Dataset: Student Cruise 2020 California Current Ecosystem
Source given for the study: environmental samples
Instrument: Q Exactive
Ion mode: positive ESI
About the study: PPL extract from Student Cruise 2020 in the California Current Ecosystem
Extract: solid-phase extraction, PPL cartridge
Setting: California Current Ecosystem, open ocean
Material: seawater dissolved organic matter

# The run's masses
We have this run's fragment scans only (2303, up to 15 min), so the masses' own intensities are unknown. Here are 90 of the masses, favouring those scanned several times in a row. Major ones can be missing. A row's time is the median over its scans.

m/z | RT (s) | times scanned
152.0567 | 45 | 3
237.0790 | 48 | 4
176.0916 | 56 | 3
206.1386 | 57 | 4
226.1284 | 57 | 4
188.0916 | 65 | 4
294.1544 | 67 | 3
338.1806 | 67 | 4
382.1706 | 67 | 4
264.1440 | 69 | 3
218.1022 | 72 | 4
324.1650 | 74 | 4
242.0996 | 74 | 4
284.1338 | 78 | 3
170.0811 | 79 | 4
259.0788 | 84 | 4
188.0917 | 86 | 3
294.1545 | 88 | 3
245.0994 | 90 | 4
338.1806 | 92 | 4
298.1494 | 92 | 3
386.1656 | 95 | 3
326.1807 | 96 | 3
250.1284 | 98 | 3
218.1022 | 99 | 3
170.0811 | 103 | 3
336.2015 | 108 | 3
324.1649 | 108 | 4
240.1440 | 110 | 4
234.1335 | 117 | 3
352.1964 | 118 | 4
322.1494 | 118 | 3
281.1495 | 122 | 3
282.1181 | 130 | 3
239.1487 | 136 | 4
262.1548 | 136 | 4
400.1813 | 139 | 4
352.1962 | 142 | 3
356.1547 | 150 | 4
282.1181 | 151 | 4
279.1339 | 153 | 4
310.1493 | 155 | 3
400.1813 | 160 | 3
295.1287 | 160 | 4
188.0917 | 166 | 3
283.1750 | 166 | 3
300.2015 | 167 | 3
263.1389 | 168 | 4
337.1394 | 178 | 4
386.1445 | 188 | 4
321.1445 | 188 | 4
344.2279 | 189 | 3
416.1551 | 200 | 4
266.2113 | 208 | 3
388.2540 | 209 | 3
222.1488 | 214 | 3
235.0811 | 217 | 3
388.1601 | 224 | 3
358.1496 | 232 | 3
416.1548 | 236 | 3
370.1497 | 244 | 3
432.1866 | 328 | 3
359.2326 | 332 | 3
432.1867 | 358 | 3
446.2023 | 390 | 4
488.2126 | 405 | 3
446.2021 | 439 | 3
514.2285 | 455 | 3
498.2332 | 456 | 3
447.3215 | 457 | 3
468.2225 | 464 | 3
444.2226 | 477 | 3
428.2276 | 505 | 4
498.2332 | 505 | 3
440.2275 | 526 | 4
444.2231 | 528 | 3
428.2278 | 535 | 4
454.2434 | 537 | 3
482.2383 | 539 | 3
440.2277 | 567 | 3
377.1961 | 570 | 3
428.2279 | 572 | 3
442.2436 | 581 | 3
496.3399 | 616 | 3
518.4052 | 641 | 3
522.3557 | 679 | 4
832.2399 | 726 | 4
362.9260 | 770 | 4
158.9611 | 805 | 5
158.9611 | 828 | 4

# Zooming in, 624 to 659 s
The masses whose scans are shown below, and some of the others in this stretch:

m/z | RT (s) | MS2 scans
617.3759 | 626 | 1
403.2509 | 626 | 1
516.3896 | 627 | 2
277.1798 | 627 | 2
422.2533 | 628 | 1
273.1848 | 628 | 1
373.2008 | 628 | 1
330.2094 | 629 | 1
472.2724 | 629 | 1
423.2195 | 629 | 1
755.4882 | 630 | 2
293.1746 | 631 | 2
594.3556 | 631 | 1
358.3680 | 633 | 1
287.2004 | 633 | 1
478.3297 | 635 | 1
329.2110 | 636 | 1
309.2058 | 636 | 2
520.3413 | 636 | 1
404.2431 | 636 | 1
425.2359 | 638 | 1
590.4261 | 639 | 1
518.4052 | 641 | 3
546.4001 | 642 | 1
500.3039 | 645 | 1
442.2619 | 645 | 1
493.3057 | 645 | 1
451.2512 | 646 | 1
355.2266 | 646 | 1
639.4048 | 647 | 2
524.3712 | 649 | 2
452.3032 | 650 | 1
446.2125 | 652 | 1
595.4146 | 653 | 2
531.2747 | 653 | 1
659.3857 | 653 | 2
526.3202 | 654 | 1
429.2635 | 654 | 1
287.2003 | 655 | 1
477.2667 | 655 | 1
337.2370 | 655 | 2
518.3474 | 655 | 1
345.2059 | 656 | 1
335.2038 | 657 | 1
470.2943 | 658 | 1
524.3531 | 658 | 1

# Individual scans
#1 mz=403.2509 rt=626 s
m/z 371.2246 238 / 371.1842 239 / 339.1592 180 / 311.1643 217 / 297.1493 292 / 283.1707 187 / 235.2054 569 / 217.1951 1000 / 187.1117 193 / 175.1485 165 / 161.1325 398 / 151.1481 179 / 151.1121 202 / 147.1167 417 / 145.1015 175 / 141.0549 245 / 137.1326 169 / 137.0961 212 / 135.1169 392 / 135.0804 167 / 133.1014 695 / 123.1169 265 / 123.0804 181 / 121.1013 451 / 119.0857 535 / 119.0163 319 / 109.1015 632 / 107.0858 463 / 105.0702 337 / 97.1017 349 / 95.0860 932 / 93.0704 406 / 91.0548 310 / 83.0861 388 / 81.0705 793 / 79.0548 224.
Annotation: Tentative formulas, best first: C21H39O5S+ 0.25. Fragments with one fitting formula: 161.1325 C12H17+, 151.1481 C11H19+, 151.1121 C10H15O+, 145.1015 C11H13+, 141.0549 C7H9O3+, 137.1326 C10H17+, 137.0961 C9H13O+, 135.1169 C10H15+, 135.0804 C9H11O+, 133.1014 C10H13+, 123.1169 C9H15+, 123.0804 C8H11O+, 121.1013 C9H13+, 119.0857 C9H11+, 109.1015 C8H13+, 107.0858 C8H11+, 105.0702 C8H9+, 97.1017 C7H13+, 95.0860 C7H11+, 93.0704 C7H9+, 91.0548 C7H7+, 83.0861 C6H11+, 81.0705 C6H9+, 79.0548 C6H7+.

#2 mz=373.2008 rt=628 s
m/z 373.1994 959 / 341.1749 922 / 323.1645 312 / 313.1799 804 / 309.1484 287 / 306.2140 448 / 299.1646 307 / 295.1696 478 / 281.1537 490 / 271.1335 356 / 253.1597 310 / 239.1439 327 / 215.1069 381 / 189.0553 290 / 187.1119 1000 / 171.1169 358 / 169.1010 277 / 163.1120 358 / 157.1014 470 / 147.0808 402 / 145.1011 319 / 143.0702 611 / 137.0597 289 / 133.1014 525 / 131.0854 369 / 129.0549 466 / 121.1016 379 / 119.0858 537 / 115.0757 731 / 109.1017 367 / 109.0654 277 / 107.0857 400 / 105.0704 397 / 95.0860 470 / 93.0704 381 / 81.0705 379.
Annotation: Tentative formulas, best first: C22H29O5+ 0.89. Under C22H29O5+: fragments: 341.1749 C21H25O4+, 323.1645 C21H23O3+, 313.1799 C20H25O3+, 309.1484 C20H21O3+, 299.1646 C19H23O3+, 295.1696 C20H23O2+, 281.1537 C19H21O2+, 271.1335 C17H19O3+, 253.1597 C18H21O+, 239.1439 C17H19O+, 215.1069 C14H15O2+, 189.0553 C11H9O3+, 187.1119 C13H15O+, 171.1169 C13H15+, 169.1010 C13H13+, 163.1120 C11H15O+, 157.1014 C12H13+, 147.0808 C10H11O+, 145.1011 C11H13+, 143.0702 C7H11O3+, 137.0597 C8H9O2+, 133.1014 C10H13+, 131.0854 C10H11+, 129.0549 C6H9O3+, 121.1016 C9H13+, 119.0858 C9H11+, 115.0757 C6H11O2+, 109.1017 C8H13+, 109.0654 C7H9O+, 107.0857 C8H11+, 105.0704 C8H9+, 95.0860 C7H11+, 93.0704 C7H9+, 81.0705 C6H9+. Mass differences fit CH4O to 341.1749, C2H4O2 to 313.1799.

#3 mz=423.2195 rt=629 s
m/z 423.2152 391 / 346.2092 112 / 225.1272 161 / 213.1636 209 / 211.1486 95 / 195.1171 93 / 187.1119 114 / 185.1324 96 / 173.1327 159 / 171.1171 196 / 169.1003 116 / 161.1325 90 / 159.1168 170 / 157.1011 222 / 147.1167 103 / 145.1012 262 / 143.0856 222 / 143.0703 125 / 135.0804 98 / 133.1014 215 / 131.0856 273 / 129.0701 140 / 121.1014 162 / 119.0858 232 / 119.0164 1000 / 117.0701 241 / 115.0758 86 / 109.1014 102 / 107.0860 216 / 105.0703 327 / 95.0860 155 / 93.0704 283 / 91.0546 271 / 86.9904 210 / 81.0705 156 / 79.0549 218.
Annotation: Tentative composition C23H35O5S+. Estimated probability 0.65.
Peak assignments: 79.0549 C6H7+ | 81.0705 C6H9+ | 86.9904 C3H3OS+ | 91.0546 C7H7+ | 93.0704 C7H9+ | 95.0860 C7H11+ | 105.0703 C8H9+ | 107.0860 C8H11+ | 109.1014 C8H13+ | 115.0758 C6H11O2+ | 117.0701 C9H9+ | 119.0164 C4H7O2S+ | 119.0858 C9H11+ | 121.1014 C9H13+ | 129.0701 C10H9+ | 131.0856 C10H11+ | 133.1014 C10H13+ | 135.0804 C9H11O+ | 143.0703 C7H11O3+ | 143.0856 C11H11+ | 145.1012 C11H13+ | 147.1167 C11H15+ | 157.1011 C12H13+ | 159.1168 C12H15+ | 161.1325 C12H17+ | 171.1171 C13H15+ | 173.1327 C13H17+ | 185.1324 C14H17+ | 187.1119 C13H15O+ | 195.1171 C15H15+ | 211.1486 C16H19+ | 213.1636 C16H21+ | 225.1272 C16H17O+

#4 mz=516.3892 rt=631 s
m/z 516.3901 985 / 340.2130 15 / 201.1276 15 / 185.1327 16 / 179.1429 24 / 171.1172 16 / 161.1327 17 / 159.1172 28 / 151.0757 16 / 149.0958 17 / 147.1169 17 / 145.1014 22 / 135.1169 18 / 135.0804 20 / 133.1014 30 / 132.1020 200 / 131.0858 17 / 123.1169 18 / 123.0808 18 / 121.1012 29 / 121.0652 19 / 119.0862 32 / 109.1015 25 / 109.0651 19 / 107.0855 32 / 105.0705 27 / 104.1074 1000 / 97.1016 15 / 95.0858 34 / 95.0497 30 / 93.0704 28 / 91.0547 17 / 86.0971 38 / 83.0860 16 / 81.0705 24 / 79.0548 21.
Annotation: [M+H]+ of C28H53NO7; a weak lead is LDGCC 18:1, CCCCCCCCC=CCCCCCCCC(=O)OCC(O)COC(OCC[N+](C)(C)C)C(=O)[O-] or something close to it. A better scan would help confirm this. Estimated probability 0.59.
Peak assignments: 104.1074 C5H14NO+ | 132.1020 C6H14NO2+ | 516.3901 C28H54NO7+ precursor

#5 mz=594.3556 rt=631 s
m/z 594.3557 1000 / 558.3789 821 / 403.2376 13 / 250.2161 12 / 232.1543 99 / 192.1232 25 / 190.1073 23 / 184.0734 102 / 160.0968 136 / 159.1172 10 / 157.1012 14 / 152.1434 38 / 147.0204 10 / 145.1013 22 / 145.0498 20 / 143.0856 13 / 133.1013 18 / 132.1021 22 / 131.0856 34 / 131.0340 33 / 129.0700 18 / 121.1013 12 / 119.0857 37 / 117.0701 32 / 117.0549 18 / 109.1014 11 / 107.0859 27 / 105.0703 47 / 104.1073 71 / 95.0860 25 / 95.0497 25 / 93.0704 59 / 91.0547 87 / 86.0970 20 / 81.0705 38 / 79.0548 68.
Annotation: Fragments with one fitting formula: 160.0968 C7H14NO3+, 105.0703 C8H9+, 104.1073 C5H14NO+, 93.0704 C7H9+, 91.0547 C7H7+, 79.0548 C6H7+.

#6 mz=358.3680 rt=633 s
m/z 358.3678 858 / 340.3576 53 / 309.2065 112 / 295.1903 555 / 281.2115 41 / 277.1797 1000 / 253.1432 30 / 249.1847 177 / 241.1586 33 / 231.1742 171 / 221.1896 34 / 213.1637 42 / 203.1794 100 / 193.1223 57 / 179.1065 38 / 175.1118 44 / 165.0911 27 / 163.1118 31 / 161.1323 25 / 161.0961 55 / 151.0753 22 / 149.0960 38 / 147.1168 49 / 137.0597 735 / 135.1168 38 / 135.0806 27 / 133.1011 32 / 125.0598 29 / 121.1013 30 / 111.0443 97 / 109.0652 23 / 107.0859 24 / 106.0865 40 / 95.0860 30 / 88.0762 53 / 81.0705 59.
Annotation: Tentative composition C22H48NO2+. A better scan would help confirm this. Some main peaks are unassigned, so the spectrum may be mixed.

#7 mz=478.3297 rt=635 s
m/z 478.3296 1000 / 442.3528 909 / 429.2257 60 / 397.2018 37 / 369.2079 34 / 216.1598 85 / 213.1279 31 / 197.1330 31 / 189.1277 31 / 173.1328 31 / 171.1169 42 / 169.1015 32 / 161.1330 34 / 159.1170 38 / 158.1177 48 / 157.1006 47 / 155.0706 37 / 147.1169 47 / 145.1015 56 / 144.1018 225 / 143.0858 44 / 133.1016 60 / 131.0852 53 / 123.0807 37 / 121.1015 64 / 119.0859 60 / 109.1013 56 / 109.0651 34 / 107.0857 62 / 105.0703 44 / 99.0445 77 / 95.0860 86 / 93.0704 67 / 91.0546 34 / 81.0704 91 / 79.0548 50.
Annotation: Fragments with one fitting formula: 158.1177 C8H16NO2+, 147.1169 C11H15+, 145.1015 C11H13+, 133.1016 C10H13+, 121.1015 C9H13+, 119.0859 C9H11+, 109.1013 C8H13+, 107.0857 C8H11+, 99.0445 C5H7O2+, 95.0860 C7H11+, 93.0704 C7H9+, 81.0704 C6H9+, 79.0548 C6H7+.

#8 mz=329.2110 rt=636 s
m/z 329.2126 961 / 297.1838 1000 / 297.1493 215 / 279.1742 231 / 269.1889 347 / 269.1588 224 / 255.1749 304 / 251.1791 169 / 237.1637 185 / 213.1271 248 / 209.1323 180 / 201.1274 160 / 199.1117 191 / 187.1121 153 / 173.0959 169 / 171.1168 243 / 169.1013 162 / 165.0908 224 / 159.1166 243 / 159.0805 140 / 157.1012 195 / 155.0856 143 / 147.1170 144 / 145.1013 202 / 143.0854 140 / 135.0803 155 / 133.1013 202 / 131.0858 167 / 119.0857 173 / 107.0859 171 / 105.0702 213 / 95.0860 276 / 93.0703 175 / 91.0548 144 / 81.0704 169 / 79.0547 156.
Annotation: Composition C21H29O3+; not identified further. Estimated probability 1.00.
Peak assignments: 79.0547 C6H7+ | 81.0704 C6H9+ | 91.0548 C7H7+ | 93.0703 C7H9+ | 95.0860 C7H11+ | 105.0702 C8H9+ | 107.0859 C8H11+ | 119.0857 C9H11+ | 131.0858 C10H11+ | 133.1013 C10H13+ | 135.0803 C9H11O+ | 143.0854 C11H11+ | 145.1013 C11H13+ | 147.1170 C11H15+ | 155.0856 C12H11+ | 157.1012 C12H13+ | 159.0805 C11H11O+ | 159.1166 C12H15+ | 165.0908 C10H13O2+ | 169.1013 C13H13+ | 171.1168 C13H15+ | 173.0959 C12H13O+ | 187.1121 C13H15O+ | 199.1117 C14H15O+ | 201.1274 C14H17O+ | 209.1323 C16H17+ | 213.1271 C15H17O+ | 237.1637 C18H21+ | 255.1749 C18H23O+ | 279.1742 C20H23O+ | 329.2126 C21H29O3+ precursor

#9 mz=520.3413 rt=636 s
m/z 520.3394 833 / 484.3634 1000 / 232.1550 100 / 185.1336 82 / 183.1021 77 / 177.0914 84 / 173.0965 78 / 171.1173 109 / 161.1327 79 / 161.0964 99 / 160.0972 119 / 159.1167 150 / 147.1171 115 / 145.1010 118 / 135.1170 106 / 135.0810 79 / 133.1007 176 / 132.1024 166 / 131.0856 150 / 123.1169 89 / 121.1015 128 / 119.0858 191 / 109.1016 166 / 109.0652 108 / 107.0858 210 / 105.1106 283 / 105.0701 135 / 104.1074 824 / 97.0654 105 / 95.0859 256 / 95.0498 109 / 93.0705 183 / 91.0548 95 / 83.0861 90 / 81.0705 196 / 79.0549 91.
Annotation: Fragments with one fitting formula: 171.1173 C13H15+, 161.1327 C12H17+, 160.0972 C7H14NO3+, 147.1171 C11H15+, 135.1170 C10H15+, 135.0810 C9H11O+, 132.1024 C6H14NO2+, 131.0856 C10H11+, 123.1169 C9H15+, 121.1015 C9H13+, 119.0858 C9H11+, 109.1016 C8H13+, 109.0652 C7H9O+, 107.0858 C8H11+, 105.0701 C8H9+, 104.1074 C5H14NO+, 97.0654 C6H9O+, 95.0859 C7H11+, 95.0498 C6H7O+, 93.0705 C7H9+, 91.0548 C7H7+, 83.0861 C6H11+, 81.0705 C6H9+, 79.0549 C6H7+.

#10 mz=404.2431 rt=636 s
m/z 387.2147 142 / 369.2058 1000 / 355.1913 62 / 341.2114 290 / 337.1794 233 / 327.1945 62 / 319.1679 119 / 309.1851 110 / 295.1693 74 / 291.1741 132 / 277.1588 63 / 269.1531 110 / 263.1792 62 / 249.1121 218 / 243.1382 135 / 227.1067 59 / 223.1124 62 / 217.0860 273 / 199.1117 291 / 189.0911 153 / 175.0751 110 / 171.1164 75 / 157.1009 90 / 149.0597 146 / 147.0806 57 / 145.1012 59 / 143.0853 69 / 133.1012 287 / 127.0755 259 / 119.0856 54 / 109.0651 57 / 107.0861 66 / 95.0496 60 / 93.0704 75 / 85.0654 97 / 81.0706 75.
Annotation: Ion C23H34NO5+, likely [M+NH4]+ of C23H30O5; structure open. Estimated probability 0.96.
Peak assignments: 81.0706 C6H9+ | 85.0654 C5H9O+ | 93.0704 C7H9+ | 95.0496 C6H7O+ | 107.0861 C8H11+ | 109.0651 C7H9O+ | 119.0856 C9H11+ | 127.0755 C7H11O2+ | 133.1012 C10H13+ | 143.0853 C11H11+ | 145.1012 C11H13+ | 147.0806 C10H11O+ | 149.0597 C9H9O2+ | 157.1009 C12H13+ | 171.1164 C13H15+ | 175.0751 C11H11O2+ | 189.0911 C12H13O2+ | 199.1117 C14H15O+ | 217.0860 C13H13O3+ | 227.1067 C15H15O2+ | 243.1382 C16H19O2+ | 249.1121 C14H17O4+ | 263.1792 C20H23+ | 277.1588 C20H21O+ | 295.1693 C20H23O2+ | 309.1851 C21H25O2+ | 341.2114 C22H29O3+ | 355.1913 C22H27O4+

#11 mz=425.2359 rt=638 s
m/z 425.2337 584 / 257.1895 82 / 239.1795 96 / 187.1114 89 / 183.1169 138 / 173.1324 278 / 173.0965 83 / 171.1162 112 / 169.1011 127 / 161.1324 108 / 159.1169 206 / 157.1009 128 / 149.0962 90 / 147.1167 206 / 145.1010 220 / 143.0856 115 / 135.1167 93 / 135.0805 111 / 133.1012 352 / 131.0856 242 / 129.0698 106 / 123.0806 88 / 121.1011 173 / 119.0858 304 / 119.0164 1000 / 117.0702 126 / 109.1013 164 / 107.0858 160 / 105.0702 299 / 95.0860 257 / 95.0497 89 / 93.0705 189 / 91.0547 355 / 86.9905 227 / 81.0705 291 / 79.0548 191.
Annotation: Tentative formulas, best first: C23H37O5S+ 0.17. Fragments with one fitting formula: 161.1324 C12H17+, 159.1169 C12H15+, 149.0962 C10H13O+, 143.0856 C11H11+, 135.0805 C9H11O+, 133.1012 C10H13+, 131.0856 C10H11+, 129.0698 C10H9+, 123.0806 C8H11O+, 121.1011 C9H13+, 119.0858 C9H11+, 117.0702 C9H9+, 109.1013 C8H13+, 107.0858 C8H11+, 105.0702 C8H9+, 95.0860 C7H11+, 95.0497 C6H7O+, 93.0705 C7H9+, 91.0547 C7H7+, 81.0705 C6H9+, 79.0548 C6H7+.

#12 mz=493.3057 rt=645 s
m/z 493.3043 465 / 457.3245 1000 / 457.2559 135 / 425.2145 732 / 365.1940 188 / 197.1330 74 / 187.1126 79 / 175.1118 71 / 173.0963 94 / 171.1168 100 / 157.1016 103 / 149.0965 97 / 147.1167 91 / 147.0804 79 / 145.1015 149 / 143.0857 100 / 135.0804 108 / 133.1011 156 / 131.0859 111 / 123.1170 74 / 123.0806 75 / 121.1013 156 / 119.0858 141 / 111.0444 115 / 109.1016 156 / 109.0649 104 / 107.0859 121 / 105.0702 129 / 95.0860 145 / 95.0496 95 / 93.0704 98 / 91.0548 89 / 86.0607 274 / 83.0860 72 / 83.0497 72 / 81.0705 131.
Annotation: Fragments with one fitting formula: 173.0963 C12H13O+, 157.1016 C12H13+, 149.0965 C10H13O+, 147.0804 C10H11O+, 145.1015 C11H13+, 143.0857 C11H11+, 135.0804 C9H11O+, 133.1011 C10H13+, 131.0859 C10H11+, 123.1170 C9H15+, 123.0806 C8H11O+, 121.1013 C9H13+, 119.0858 C9H11+, 111.0444 C6H7O2+, 109.1016 C8H13+, 109.0649 C7H9O+, 107.0859 C8H11+, 105.0702 C8H9+, 95.0860 C7H11+, 95.0496 C6H7O+, 93.0704 C7H9+, 91.0548 C7H7+, 86.0607 C4H8NO+, 83.0860 C6H11+, 83.0497 C5H7O+, 81.0705 C6H9+.

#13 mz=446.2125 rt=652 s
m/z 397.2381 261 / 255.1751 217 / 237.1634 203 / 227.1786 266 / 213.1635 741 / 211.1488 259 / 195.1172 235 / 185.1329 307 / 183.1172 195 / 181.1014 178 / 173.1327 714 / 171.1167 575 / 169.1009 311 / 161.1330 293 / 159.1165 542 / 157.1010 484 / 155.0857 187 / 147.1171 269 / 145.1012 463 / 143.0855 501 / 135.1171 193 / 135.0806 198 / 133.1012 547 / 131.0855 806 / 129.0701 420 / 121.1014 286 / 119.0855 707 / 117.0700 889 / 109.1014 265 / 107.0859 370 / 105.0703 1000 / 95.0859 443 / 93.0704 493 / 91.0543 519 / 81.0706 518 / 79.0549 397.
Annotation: Fragments with one fitting formula: 173.1327 C13H17+, 161.1330 C12H17+, 155.0857 C12H11+, 147.1171 C11H15+, 145.1012 C11H13+, 143.0855 C11H11+, 135.1171 C10H15+, 135.0806 C9H11O+, 133.1012 C10H13+, 131.0855 C10H11+, 129.0701 C10H9+, 121.1014 C9H13+, 119.0855 C9H11+, 117.0700 C9H9+, 109.1014 C8H13+, 107.0859 C8H11+, 105.0703 C8H9+, 95.0859 C7H11+, 93.0704 C7H9+, 91.0543 C7H7+, 81.0706 C6H9+, 79.0549 C6H7+.

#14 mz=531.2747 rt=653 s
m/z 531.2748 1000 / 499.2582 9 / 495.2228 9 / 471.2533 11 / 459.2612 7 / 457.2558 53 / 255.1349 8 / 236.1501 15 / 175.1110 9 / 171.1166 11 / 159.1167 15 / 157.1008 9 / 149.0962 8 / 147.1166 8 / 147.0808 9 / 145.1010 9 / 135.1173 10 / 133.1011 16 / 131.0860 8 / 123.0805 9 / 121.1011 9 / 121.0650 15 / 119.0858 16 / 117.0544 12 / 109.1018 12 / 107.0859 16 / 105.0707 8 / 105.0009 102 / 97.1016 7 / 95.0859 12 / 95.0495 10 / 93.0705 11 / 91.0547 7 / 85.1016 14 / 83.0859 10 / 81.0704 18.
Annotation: Tentative composition C28H44NaO6S+. This ion alone may not settle the call. Estimated probability 0.84.
Peak assignments: 81.0704 C6H9+ | 83.0859 C6H11+ | 85.1016 C6H13+ | 91.0547 C7H7+ | 93.0705 C7H9+ | 95.0495 C6H7O+ | 95.0859 C7H11+ | 97.1016 C7H13+ | 105.0009 C3H5O2S+ | 105.0707 C8H9+ | 107.0859 C8H11+ | 109.1018 C8H13+ | 117.0544 C5H9O3+ | 119.0858 C9H11+ | 121.0650 C8H9O+ | 121.1011 C9H13+ | 123.0805 C8H11O+ | 131.0860 C10H11+ | 133.1011 C10H13+ | 135.1173 C10H15+ | 145.1010 C11H13+ | 147.0808 C10H11O+ | 147.1166 C11H15+ | 149.0962 C10H13O+ | 157.1008 C12H13+ | 159.1167 C12H15+ | 171.1166 C13H15+ | 531.2748 C28H44NaO6S+ precursor

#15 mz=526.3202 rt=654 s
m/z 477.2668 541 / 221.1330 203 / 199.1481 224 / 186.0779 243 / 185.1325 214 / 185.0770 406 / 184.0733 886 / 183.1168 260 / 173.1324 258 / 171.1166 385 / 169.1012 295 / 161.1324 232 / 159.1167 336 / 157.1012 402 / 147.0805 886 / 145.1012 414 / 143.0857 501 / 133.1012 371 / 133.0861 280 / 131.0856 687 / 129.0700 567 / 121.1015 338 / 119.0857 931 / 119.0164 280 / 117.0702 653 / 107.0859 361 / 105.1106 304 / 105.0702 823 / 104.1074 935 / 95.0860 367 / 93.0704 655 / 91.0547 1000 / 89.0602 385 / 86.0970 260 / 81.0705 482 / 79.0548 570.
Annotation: Tentative formulas, best first: C28H48NO6S+ 0.27. Fragments with one fitting formula: 169.1012 C13H13+, 157.1012 C12H13+, 147.0805 C10H11O+, 145.1012 C11H13+, 143.0857 C11H11+, 133.1012 C10H13+, 133.0861 C6H13O3+, 131.0856 C10H11+, 129.0700 C10H9+, 121.1015 C9H13+, 119.0857 C9H11+, 117.0702 C9H9+, 107.0859 C8H11+, 105.0702 C8H9+, 104.1074 C5H14NO+, 95.0860 C7H11+, 93.0704 C7H9+, 91.0547 C7H7+, 89.0602 C4H9O2+, 86.0970 C5H12N+, 81.0705 C6H9+, 79.0548 C6H7+.

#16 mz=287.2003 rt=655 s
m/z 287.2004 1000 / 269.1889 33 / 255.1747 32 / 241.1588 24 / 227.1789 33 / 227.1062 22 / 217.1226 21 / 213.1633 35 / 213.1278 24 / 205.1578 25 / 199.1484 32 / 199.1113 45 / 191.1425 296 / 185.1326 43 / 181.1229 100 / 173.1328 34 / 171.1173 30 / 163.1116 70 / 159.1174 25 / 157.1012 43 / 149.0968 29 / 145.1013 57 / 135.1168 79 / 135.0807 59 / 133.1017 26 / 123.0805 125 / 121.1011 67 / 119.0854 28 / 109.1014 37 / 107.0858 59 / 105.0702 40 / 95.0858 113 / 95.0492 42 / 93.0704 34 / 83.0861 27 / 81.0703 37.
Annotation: Composition C19H27O2+; not identified further. Estimated probability 1.00.
Peak assignments: 81.0703 C6H9+ | 83.0861 C6H11+ | 93.0704 C7H9+ | 95.0492 C6H7O+ | 95.0858 C7H11+ | 105.0702 C8H9+ | 107.0858 C8H11+ | 109.1014 C8H13+ | 119.0854 C9H11+ | 121.1011 C9H13+ | 123.0805 C8H11O+ | 133.1017 C10H13+ | 135.0807 C9H11O+ | 135.1168 C10H15+ | 145.1013 C11H13+ | 149.0968 C10H13O+ | 157.1012 C12H13+ | 159.1174 C12H15+ | 163.1116 C11H15O+ | 171.1173 C13H15+ | 173.1328 C13H17+ | 181.1229 C11H17O2+ | 185.1326 C14H17+ | 199.1484 C15H19+ | 213.1278 C15H17O+ | 217.1226 C14H17O2+ | 241.1588 C17H21O+ | 255.1747 C18H23O+ | 287.2004 C19H27O2+ precursor

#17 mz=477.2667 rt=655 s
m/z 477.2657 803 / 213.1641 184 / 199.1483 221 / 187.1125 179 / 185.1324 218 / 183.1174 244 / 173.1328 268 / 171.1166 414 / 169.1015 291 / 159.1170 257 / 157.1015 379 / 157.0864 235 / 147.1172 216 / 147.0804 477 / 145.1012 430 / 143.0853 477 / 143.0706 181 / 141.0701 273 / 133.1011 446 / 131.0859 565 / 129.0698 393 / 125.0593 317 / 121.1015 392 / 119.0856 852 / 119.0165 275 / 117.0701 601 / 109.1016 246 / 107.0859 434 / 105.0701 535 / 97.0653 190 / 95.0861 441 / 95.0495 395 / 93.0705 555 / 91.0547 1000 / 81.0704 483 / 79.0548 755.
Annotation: Fragments with one fitting formula: 173.1328 C13H17+, 169.1015 C13H13+, 159.1170 C12H15+, 157.1015 C12H13+, 157.0864 C8H13O3+, 147.1172 C11H15+, 145.1012 C11H13+, 143.0706 C7H11O3+, 141.0701 C11H9+, 133.1011 C10H13+, 131.0859 C10H11+, 129.0698 C10H9+, 121.1015 C9H13+, 119.0856 C9H11+, 117.0701 C9H9+, 109.1016 C8H13+, 107.0859 C8H11+, 105.0701 C8H9+, 97.0653 C6H9O+, 95.0861 C7H11+, 95.0495 C6H7O+, 93.0705 C7H9+, 91.0547 C7H7+, 81.0704 C6H9+, 79.0548 C6H7+.

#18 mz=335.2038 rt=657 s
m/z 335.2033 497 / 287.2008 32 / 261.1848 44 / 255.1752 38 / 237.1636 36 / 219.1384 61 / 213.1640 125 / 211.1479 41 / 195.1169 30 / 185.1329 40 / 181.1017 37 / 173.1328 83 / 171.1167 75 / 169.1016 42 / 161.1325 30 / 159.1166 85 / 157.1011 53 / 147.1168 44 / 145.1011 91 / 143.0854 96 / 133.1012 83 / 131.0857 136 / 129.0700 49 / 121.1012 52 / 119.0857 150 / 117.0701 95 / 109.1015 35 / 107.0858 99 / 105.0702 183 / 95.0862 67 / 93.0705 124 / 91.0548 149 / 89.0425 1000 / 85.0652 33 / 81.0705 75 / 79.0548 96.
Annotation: Tentative formulas, best first: C20H31O2S+ 0.36. Fragments with one fitting formula: 173.1328 C13H17+, 133.1012 C10H13+, 131.0857 C10H11+, 121.1012 C9H13+, 119.0857 C9H11+, 117.0701 C9H9+, 107.0858 C8H11+, 105.0702 C8H9+, 95.0862 C7H11+, 93.0705 C7H9+, 91.0548 C7H7+, 81.0705 C6H9+, 79.0548 C6H7+.

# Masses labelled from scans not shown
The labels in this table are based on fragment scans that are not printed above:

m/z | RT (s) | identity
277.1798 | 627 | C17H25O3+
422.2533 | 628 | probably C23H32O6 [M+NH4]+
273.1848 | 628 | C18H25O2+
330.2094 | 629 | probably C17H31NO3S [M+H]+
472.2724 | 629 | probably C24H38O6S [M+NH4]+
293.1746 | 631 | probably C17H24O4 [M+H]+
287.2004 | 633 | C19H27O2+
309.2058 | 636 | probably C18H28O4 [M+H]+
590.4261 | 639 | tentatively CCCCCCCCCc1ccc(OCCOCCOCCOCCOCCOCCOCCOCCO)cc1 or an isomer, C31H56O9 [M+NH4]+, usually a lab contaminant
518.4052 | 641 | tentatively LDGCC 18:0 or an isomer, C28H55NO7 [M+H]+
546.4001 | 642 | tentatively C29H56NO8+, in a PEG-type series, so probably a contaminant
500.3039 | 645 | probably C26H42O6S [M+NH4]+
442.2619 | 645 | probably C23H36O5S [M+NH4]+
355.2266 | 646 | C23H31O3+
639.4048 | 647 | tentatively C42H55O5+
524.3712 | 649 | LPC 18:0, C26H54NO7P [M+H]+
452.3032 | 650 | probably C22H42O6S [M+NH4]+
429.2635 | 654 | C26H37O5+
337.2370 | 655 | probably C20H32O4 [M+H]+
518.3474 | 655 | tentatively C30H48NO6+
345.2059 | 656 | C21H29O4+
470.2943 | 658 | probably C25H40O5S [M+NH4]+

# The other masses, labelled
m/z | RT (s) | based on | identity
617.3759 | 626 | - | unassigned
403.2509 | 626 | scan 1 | unassigned
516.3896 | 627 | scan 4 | tentatively LDGCC 18:1 or an isomer, C28H53NO7 [M+H]+
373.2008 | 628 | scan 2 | unassigned
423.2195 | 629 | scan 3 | tentatively C23H35O5S+
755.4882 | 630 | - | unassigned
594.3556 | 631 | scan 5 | unassigned
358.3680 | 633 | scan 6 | tentatively C22H48NO2+ (the spectrum may be mixed)
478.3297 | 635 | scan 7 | unassigned
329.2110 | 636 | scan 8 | C21H29O3+
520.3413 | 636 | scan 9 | unassigned
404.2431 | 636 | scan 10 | probably C23H30O5 [M+NH4]+
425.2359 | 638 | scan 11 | unassigned
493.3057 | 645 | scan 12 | unassigned
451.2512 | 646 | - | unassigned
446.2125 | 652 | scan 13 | unassigned
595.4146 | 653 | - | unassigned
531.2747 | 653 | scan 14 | tentatively C28H44NaO6S+
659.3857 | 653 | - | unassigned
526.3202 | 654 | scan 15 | unassigned
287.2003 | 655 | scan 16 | C19H27O2+
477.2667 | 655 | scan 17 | unassigned
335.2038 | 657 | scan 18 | unassigned
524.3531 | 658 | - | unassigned